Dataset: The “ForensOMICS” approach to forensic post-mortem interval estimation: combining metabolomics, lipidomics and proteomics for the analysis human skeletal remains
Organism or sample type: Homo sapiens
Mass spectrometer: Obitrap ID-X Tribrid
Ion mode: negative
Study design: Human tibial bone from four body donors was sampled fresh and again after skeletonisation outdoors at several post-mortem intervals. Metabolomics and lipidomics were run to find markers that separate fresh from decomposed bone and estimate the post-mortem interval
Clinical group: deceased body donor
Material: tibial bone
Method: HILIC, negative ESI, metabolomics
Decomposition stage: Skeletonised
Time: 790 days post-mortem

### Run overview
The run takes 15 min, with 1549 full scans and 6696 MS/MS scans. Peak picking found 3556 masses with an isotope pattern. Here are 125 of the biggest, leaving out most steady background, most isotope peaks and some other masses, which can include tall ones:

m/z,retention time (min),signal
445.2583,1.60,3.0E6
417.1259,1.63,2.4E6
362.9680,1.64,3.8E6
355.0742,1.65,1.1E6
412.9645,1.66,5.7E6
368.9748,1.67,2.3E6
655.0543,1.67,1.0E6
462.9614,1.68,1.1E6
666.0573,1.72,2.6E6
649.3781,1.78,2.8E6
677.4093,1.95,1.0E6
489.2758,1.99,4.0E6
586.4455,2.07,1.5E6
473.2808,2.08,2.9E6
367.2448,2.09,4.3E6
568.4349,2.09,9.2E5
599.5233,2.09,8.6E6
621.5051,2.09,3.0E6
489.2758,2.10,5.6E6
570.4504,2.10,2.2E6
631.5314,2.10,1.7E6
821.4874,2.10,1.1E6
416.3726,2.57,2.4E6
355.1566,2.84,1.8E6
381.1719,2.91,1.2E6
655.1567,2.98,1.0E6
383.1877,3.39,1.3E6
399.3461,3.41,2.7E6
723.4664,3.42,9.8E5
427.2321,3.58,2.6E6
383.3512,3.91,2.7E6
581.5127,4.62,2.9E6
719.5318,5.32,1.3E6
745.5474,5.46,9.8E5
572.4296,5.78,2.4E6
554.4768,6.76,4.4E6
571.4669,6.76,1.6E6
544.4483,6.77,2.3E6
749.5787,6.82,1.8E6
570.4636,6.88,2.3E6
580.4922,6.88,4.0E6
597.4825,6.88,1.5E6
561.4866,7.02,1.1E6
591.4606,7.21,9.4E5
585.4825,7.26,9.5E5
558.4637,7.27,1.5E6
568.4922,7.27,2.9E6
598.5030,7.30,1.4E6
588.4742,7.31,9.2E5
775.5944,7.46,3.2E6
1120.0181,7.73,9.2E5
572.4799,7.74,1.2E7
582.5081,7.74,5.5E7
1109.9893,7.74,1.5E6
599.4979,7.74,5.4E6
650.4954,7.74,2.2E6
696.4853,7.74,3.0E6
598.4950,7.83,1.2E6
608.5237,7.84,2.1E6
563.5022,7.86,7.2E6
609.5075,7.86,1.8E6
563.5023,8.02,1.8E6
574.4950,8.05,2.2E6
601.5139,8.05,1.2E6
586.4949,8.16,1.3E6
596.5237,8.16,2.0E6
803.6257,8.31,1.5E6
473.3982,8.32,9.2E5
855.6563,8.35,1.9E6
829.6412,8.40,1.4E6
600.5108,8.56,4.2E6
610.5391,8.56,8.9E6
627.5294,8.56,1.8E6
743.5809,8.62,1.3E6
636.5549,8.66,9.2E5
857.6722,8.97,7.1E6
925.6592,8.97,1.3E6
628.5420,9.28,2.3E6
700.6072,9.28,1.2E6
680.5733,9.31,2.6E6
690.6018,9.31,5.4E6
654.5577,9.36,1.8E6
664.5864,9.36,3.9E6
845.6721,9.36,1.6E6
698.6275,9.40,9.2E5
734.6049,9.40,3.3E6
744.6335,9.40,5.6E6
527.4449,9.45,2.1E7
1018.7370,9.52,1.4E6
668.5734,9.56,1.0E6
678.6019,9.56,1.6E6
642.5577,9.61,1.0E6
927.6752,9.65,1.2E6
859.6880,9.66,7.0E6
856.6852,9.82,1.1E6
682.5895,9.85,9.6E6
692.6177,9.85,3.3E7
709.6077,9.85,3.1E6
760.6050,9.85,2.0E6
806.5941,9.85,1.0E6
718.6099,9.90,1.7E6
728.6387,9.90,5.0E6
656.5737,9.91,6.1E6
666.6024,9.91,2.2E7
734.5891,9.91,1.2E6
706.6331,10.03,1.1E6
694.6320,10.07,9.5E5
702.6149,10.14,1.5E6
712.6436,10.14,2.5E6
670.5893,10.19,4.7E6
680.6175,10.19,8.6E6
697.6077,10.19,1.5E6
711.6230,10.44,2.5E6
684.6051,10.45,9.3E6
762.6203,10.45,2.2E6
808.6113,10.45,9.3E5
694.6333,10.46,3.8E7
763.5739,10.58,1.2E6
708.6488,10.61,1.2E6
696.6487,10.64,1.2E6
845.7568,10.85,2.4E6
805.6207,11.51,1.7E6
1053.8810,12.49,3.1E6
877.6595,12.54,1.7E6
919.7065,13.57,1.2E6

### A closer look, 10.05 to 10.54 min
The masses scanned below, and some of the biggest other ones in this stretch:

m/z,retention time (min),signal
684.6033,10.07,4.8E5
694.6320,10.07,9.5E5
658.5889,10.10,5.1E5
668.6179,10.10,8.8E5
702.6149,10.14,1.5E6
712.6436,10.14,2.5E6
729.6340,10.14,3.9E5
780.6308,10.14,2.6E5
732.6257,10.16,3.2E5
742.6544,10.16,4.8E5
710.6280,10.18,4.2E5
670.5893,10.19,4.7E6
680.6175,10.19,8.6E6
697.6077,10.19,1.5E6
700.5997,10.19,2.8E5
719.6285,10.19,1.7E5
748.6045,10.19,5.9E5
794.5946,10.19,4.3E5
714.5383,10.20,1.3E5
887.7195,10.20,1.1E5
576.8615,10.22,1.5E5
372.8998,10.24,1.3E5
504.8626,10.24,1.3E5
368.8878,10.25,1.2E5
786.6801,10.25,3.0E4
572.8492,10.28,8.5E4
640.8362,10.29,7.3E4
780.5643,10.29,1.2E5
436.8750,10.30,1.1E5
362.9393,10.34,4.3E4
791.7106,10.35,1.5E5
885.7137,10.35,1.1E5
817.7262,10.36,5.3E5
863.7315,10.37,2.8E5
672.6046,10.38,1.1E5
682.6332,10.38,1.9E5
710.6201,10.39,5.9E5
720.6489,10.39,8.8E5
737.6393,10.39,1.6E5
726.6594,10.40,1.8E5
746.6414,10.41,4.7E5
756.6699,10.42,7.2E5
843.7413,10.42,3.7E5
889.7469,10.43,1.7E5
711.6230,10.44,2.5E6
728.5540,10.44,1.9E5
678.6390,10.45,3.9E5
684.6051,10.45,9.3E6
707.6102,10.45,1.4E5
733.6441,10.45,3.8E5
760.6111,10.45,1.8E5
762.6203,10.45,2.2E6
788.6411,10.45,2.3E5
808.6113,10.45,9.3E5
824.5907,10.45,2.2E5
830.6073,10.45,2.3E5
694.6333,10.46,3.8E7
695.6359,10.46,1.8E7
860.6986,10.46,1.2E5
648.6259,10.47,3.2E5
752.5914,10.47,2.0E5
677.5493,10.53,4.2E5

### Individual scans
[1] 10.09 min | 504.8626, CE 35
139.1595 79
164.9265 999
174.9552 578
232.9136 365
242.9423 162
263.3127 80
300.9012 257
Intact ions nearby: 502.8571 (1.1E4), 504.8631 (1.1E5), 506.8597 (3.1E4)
Reads as inorganic or metal-containing ion. Confidence 0.80.

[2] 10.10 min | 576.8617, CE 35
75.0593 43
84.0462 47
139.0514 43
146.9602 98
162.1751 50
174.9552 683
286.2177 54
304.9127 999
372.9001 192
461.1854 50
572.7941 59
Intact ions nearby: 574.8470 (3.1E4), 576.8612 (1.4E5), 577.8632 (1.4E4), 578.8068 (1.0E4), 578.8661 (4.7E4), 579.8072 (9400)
Reads as inorganic or metal-containing ion. Confidence 0.80.

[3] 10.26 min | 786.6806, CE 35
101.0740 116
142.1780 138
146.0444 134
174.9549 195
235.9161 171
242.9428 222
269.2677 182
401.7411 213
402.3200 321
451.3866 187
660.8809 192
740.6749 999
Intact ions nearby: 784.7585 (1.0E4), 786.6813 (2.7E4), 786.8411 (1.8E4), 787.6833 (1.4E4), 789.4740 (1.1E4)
The ion is C46H92NO8-. A better scan would help confirm this.

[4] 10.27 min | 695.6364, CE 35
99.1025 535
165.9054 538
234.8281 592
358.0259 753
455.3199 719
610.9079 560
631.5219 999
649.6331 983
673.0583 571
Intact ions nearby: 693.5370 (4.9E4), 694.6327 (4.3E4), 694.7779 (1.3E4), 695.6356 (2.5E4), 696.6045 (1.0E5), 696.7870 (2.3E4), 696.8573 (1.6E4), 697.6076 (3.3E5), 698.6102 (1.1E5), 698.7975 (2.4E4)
Best ion formula, uncertain: C43H84NO5-. The selected precursor is its M+1 isotope peak.

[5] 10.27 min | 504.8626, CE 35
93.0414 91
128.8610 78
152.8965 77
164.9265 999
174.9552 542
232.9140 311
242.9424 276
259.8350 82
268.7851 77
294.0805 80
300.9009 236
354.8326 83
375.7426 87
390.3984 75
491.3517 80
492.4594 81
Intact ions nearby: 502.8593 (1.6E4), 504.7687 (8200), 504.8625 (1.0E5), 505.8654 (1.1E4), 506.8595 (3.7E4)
Reads as inorganic or metal-containing ion. Confidence 0.80.

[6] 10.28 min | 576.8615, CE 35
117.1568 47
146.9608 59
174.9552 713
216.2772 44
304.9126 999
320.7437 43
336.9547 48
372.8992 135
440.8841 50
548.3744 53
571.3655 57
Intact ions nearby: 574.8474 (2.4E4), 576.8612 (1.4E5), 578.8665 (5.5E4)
Reads as inorganic or metal-containing ion. Confidence 0.80.

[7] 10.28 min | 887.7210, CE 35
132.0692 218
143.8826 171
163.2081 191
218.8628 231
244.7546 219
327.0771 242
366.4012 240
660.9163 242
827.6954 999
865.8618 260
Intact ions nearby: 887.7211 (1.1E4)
A weak lead: SM 44:1;O2, C49H99N2O6P, [M+HCOO]-.

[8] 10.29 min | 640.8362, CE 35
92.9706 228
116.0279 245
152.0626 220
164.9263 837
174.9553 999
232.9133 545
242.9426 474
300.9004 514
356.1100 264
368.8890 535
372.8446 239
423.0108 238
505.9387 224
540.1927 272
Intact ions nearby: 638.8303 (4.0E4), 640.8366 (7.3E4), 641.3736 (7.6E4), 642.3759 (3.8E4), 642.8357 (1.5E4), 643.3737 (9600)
Reads as inorganic or metal-containing ion. Confidence 0.80. The spectrum may be mixed.

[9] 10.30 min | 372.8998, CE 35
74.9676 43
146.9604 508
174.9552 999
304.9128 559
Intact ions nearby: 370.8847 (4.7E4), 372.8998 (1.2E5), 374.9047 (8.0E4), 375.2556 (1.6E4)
Reads as inorganic or metal-containing ion. Confidence 0.80.

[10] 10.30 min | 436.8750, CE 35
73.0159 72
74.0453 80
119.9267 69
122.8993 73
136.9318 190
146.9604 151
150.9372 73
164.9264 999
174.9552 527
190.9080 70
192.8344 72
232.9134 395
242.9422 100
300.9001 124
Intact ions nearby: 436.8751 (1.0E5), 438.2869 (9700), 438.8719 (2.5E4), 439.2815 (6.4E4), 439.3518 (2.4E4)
Reads as inorganic or metal-containing ion. Confidence 0.80.

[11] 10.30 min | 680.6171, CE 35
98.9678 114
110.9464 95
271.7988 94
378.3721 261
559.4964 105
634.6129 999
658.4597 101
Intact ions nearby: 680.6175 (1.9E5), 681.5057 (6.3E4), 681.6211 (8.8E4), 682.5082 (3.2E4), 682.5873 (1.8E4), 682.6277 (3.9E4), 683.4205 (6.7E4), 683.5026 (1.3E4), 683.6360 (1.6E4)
Best ion formula, uncertain: C42H82NO5-. A better scan would help confirm this. Confidence 0.83.
Assigned peaks: 378.3721 = C25H48NO-; 634.6129 = C41H80NO3- (CH2O2 lost)

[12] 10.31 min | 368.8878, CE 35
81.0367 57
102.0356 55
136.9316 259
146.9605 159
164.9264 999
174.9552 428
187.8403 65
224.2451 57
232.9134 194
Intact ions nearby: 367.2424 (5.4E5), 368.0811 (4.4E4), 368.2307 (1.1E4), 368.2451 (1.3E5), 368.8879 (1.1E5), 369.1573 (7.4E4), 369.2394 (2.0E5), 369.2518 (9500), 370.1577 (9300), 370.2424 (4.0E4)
Reads as inorganic or metal-containing ion. Confidence 0.80. The spectrum may be mixed.

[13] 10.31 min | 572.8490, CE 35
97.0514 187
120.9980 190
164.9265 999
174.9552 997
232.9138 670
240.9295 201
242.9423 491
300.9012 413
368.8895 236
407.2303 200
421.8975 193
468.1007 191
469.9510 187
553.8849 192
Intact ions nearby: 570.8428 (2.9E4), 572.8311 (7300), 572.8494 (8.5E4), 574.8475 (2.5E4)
Reads as inorganic or metal-containing ion. Confidence 0.80.

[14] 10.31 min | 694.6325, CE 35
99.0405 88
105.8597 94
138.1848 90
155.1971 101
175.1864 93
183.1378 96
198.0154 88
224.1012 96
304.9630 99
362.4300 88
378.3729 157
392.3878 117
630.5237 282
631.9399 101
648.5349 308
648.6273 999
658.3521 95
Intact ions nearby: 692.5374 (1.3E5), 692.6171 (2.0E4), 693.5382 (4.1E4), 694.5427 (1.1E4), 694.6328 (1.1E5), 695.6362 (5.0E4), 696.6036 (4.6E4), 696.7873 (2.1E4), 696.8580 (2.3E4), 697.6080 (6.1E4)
The ion is C43H84NO5-. Confidence 0.92. Class: Sphingolipids. A better scan would help confirm this.
Assigned peaks: 183.1378 = C11H19O2-; 378.3729 = C25H48NO-; 392.3878 = C26H50NO-; 648.6273 = C42H82NO3- (CH2O2 lost)

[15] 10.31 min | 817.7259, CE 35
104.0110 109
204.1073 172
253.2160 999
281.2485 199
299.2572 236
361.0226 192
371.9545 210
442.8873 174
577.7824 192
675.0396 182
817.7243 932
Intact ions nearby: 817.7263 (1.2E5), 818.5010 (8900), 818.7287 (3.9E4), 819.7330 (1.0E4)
Best ion formula, uncertain: C52H97O6-.
Assigned peaks: 253.2160 = C16H29O2-; 281.2485 = C18H33O2-; 299.2572 = C18H35O3-; 817.7243 = C52H97O6- precursor

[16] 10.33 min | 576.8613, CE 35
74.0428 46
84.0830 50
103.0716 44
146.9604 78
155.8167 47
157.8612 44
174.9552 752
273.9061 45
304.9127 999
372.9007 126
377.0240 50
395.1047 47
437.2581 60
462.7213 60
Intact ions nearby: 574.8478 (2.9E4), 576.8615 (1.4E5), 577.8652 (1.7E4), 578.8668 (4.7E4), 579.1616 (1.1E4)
Reads as inorganic or metal-containing ion. Confidence 0.80.

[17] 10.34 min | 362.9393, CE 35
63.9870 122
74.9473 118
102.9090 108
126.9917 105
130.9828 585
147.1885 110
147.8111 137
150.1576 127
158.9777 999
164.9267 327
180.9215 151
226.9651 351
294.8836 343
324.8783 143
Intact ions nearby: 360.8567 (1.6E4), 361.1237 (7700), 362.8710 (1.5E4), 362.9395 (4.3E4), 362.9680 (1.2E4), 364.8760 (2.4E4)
Reads as inorganic or metal-containing ion. Confidence 0.80.

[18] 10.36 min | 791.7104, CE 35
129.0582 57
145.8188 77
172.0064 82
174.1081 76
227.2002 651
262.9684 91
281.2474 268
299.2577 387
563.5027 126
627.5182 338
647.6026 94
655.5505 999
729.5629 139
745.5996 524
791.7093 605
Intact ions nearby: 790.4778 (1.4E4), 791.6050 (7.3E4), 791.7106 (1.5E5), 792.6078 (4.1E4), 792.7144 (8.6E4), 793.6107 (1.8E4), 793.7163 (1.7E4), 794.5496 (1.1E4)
Best ion formula, uncertain: C50H95O6-.

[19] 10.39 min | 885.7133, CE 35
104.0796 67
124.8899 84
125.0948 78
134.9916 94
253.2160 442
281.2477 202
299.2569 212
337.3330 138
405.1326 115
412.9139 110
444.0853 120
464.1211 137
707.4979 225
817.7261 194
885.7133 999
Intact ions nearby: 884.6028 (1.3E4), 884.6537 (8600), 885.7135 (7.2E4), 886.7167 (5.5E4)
Elutes with scan 15, and together they fit one molecule, C52H98O6, as [M-H]- there and [M-H+HCOONa]- here. So this ion is probably C53H98NaO8-.
Assigned peaks: 125.0948 = C6H14NaO-; 299.2569 = C18H35O3-; 885.7133 = C53H98NaO8- precursor

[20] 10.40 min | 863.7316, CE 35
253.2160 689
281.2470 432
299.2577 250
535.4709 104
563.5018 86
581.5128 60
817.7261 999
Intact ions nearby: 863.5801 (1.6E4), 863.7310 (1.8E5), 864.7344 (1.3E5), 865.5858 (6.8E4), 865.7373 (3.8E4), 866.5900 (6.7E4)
Comes out with scan 15, and the two masses fit one molecule, C52H98O6, as [M-H]- there and [M+HCOO]- here. So this ion is probably C53H99O8-.
Assigned peaks: 253.2160 = C16H29O2-; 281.2470 = C18H33O2-; 299.2577 = C18H35O3-; 535.4709 = C34H63O4-; 563.5018 = C36H67O4-; 581.5128 = C36H69O5-; 817.7261 = C52H97O6- (CH2O2 lost)

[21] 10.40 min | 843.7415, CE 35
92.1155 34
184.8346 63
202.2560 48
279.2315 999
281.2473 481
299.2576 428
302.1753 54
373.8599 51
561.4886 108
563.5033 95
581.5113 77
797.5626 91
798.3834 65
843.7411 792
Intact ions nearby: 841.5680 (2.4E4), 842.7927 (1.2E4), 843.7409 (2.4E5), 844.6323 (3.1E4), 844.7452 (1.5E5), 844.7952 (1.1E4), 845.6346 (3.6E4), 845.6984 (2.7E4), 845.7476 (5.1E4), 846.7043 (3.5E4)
Likely formula C54H100O6 ([M-H]-, ion C54H99O6-). Confidence 0.74.
Structure candidates for C54H100O6 [M-H]-, most likely first: 10% CCCCCC=CCC=CCCCCCCCC(=O)OC(CCCCCC)CCCCCCCCCCC(=O)OC(CCCCCC)CCCCCCCCCCC(=O)O (in silico); 6% 9,10-bis[[(Z)-octadec-9-enoyl]oxy]octadecanoic acid, CCCCCCCCC=CCCCCCCCC(=O)OC(CCCCCCCC)C(CCCCCCCC(=O)O)OC(=O)CCCCCCCC=CCCCCCCCC; 84% something else
Assigned peaks: 279.2315 = C18H31O2-; 281.2473 = C18H33O2-; 299.2576 = C18H35O3-; 561.4886 = C36H65O4-; 563.5033 = C36H67O4-; 581.5113 = C36H69O5-; 843.7411 = C54H99O6- precursor

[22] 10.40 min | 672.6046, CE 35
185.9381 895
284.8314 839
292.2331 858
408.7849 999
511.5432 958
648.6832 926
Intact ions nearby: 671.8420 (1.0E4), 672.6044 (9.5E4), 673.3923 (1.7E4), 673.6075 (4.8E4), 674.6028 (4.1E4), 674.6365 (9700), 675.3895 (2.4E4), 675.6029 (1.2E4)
Reads as inorganic or metal-containing ion. Confidence 0.65.

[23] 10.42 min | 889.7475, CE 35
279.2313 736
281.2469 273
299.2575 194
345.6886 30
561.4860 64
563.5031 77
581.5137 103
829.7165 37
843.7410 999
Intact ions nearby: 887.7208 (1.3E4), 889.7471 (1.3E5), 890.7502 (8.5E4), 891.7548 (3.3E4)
Comes out with scan 21, and together they fit one molecule, C54H100O6, as [M-H]- there and [M+HCOO]- here. So this ion is probably C55H101O8-.
Assigned peaks: 279.2313 = C18H31O2-; 281.2469 = C18H33O2-; 299.2575 = C18H35O3-; 561.4860 = C36H65O4-; 563.5031 = C36H67O4-; 581.5137 = C36H69O5-; 843.7410 = C54H99O6- (CH2O2 lost)

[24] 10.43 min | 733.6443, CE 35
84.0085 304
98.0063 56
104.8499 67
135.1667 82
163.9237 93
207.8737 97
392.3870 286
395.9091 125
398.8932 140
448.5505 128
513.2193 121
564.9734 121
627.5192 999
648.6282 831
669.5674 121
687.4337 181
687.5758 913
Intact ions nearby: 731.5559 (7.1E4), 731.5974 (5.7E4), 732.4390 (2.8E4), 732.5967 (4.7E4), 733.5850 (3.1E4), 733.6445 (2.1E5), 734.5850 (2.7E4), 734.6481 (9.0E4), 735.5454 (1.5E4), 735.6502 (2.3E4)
Ranked ion formulas (unconfirmed): C45H85N2O5- 0.08. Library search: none.

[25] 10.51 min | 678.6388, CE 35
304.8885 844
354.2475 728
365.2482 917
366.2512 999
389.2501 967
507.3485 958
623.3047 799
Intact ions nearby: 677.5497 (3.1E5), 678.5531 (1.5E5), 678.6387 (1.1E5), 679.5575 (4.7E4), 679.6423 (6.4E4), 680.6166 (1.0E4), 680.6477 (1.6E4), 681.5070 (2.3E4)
Best ion formula, uncertain: C43H84NO4-. A better scan would help confirm this. The spectrum may be mixed.

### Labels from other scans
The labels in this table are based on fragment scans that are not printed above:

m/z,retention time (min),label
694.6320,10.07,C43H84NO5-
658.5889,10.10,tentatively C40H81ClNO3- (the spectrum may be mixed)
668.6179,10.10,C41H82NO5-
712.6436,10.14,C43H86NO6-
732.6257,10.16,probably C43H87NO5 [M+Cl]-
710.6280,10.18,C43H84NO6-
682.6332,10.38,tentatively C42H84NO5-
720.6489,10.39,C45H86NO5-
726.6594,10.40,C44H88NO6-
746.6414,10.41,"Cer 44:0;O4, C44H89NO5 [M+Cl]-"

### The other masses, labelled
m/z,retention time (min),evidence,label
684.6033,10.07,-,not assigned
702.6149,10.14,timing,probably [M+Cl]- of the molecule that gives 712.6436 (C42H85NO4)
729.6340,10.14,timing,probably [M+NO3]- of the molecule that gives 712.6436 (C42H85NO4)
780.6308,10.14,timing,probably [M+HCOO+HCOONa]- of the molecule that gives 712.6436 (C42H85NO4)
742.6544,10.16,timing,probably [M+HCOO]- of the molecule that gives 732.6257 (C43H87NO5)
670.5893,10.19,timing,probably [M+Cl]- of the molecule that gives 680.6175 (tentatively C41H81NO3)
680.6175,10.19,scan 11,"tentatively C42H82NO5-, which with 670.5893, 697.6077 and 748.6045 fits [M+HCOO]- of C41H81NO3"
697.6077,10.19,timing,probably [M+NO3]- of the molecule that gives 680.6175 (tentatively C41H81NO3)
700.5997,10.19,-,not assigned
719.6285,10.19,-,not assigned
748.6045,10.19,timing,probably [M+HCOO+HCOONa]- of the molecule that gives 680.6175 (tentatively C41H81NO3)
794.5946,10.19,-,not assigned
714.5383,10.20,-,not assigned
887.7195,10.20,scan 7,"tentatively SM 44:1;O2, C49H99N2O6P [M+HCOO]-"
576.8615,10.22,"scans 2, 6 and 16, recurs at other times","probably an inorganic or metal-containing ion (perhaps background, or a peak's tail)"
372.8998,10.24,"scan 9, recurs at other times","probably an inorganic or metal-containing ion (perhaps background, or a peak's tail)"
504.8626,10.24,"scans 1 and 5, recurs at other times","probably an inorganic or metal-containing ion (perhaps background, or a peak's tail)"
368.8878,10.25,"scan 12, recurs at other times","probably an inorganic or metal-containing ion (perhaps background, or a peak's tail)"
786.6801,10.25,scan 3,probably C46H92NO8-
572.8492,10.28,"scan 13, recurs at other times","probably an inorganic or metal-containing ion (perhaps background, or a peak's tail)"
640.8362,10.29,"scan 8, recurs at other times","probably an inorganic or metal-containing ion (perhaps background, or a peak's tail)"
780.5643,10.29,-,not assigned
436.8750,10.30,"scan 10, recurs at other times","probably an inorganic or metal-containing ion (perhaps background, or a peak's tail)"
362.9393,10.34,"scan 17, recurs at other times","probably an inorganic or metal-containing ion (perhaps background, or a peak's tail)"
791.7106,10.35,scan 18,tentatively C50H95O6-
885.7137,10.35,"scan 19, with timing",probably [M-H+HCOONa]- of the molecule that gives 817.7262 (tentatively C52H98O6)
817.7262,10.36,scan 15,"tentatively C52H97O6-, which with 863.7315 and 885.7137 fits [M-H]- of C52H98O6"
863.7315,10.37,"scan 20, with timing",probably [M+HCOO]- of the molecule that gives 817.7262 (tentatively C52H98O6)
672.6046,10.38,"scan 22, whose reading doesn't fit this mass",not assigned
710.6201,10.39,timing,probably [M+Cl]- of the molecule that gives 720.6489 (C44H85NO3)
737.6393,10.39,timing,probably [M+NO3]- of the molecule that gives 720.6489 (C44H85NO3)
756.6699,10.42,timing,probably [M+HCOO]- of the molecule that gives 746.6414 (Cer 44:0;O4)
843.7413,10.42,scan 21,probably C54H100O6 [M-H]-
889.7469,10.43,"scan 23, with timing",probably [M+HCOO]- of the molecule that gives 843.7413 (C54H100O6)
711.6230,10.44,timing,probably [M+NO3]- of the molecule that gives 694.6333 (C42H83NO3)
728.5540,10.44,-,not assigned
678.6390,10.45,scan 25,tentatively C43H84NO4- (the spectrum may be mixed)
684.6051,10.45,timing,probably [M+Cl]- of the molecule that gives 694.6333 (C42H83NO3)
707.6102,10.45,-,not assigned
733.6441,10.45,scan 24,not assigned
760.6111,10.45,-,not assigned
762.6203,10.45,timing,probably [M+HCOO+HCOONa]- of the molecule that gives 694.6333 (C42H83NO3)
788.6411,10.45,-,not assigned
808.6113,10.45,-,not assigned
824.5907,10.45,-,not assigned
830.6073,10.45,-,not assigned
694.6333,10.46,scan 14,"probably C43H84NO5-, which with 648.6259, 684.6051, 711.6230 and 762.6203 fits [M+HCOO]- of C42H83NO3"
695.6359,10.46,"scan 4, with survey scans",probably an isotope peak of 694.6333
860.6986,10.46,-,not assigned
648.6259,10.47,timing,probably [M-H]- of the molecule that gives 694.6333 (C42H83NO3)
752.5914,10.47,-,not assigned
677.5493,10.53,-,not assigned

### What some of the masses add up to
- At 10.14 min, 4 masses probably come from one molecule, C42H85NO4: 712.6436 [M+HCOO]-, 702.6149 [M+Cl]-, 729.6340 [M+NO3]- and 780.6308 [M+HCOO+HCOONa]-.
- At 10.16 min, 2 masses probably come from one molecule, C43H87NO5: 732.6257 [M+Cl]- and 742.6544 [M+HCOO]-.
- At 10.19 min, 4 masses probably come from one molecule, C41H81NO3: 680.6175 [M+HCOO]-, 670.5893 [M+Cl]-, 697.6077 [M+NO3]- and 748.6045 [M+HCOO+HCOONa]-.
- At 10.36 min, 3 masses probably come from one molecule, C52H98O6: 817.7262 [M-H]-, 863.7315 [M+HCOO]- and 885.7137 [M-H+HCOONa]-.
- At 10.39 min, 3 masses probably come from one molecule, C44H85NO3: 720.6489 [M+HCOO]-, 710.6201 [M+Cl]- and 737.6393 [M+NO3]-.
- At 10.41 min, 2 masses probably come from one molecule, Cer 44:0;O4 (C44H89NO5): 746.6414 [M+Cl]- and 756.6699 [M+HCOO]-.
- At 10.42 min, 2 masses probably come from one molecule, C54H100O6: 843.7413 [M-H]- and 889.7469 [M+HCOO]-.
- At 10.46 min, 5 masses probably come from one molecule, C42H83NO3: 694.6333 [M+HCOO]-, 648.6259 [M-H]-, 684.6051 [M+Cl]-, 711.6230 [M+NO3]- and 762.6203 [M+HCOO+HCOONa]-.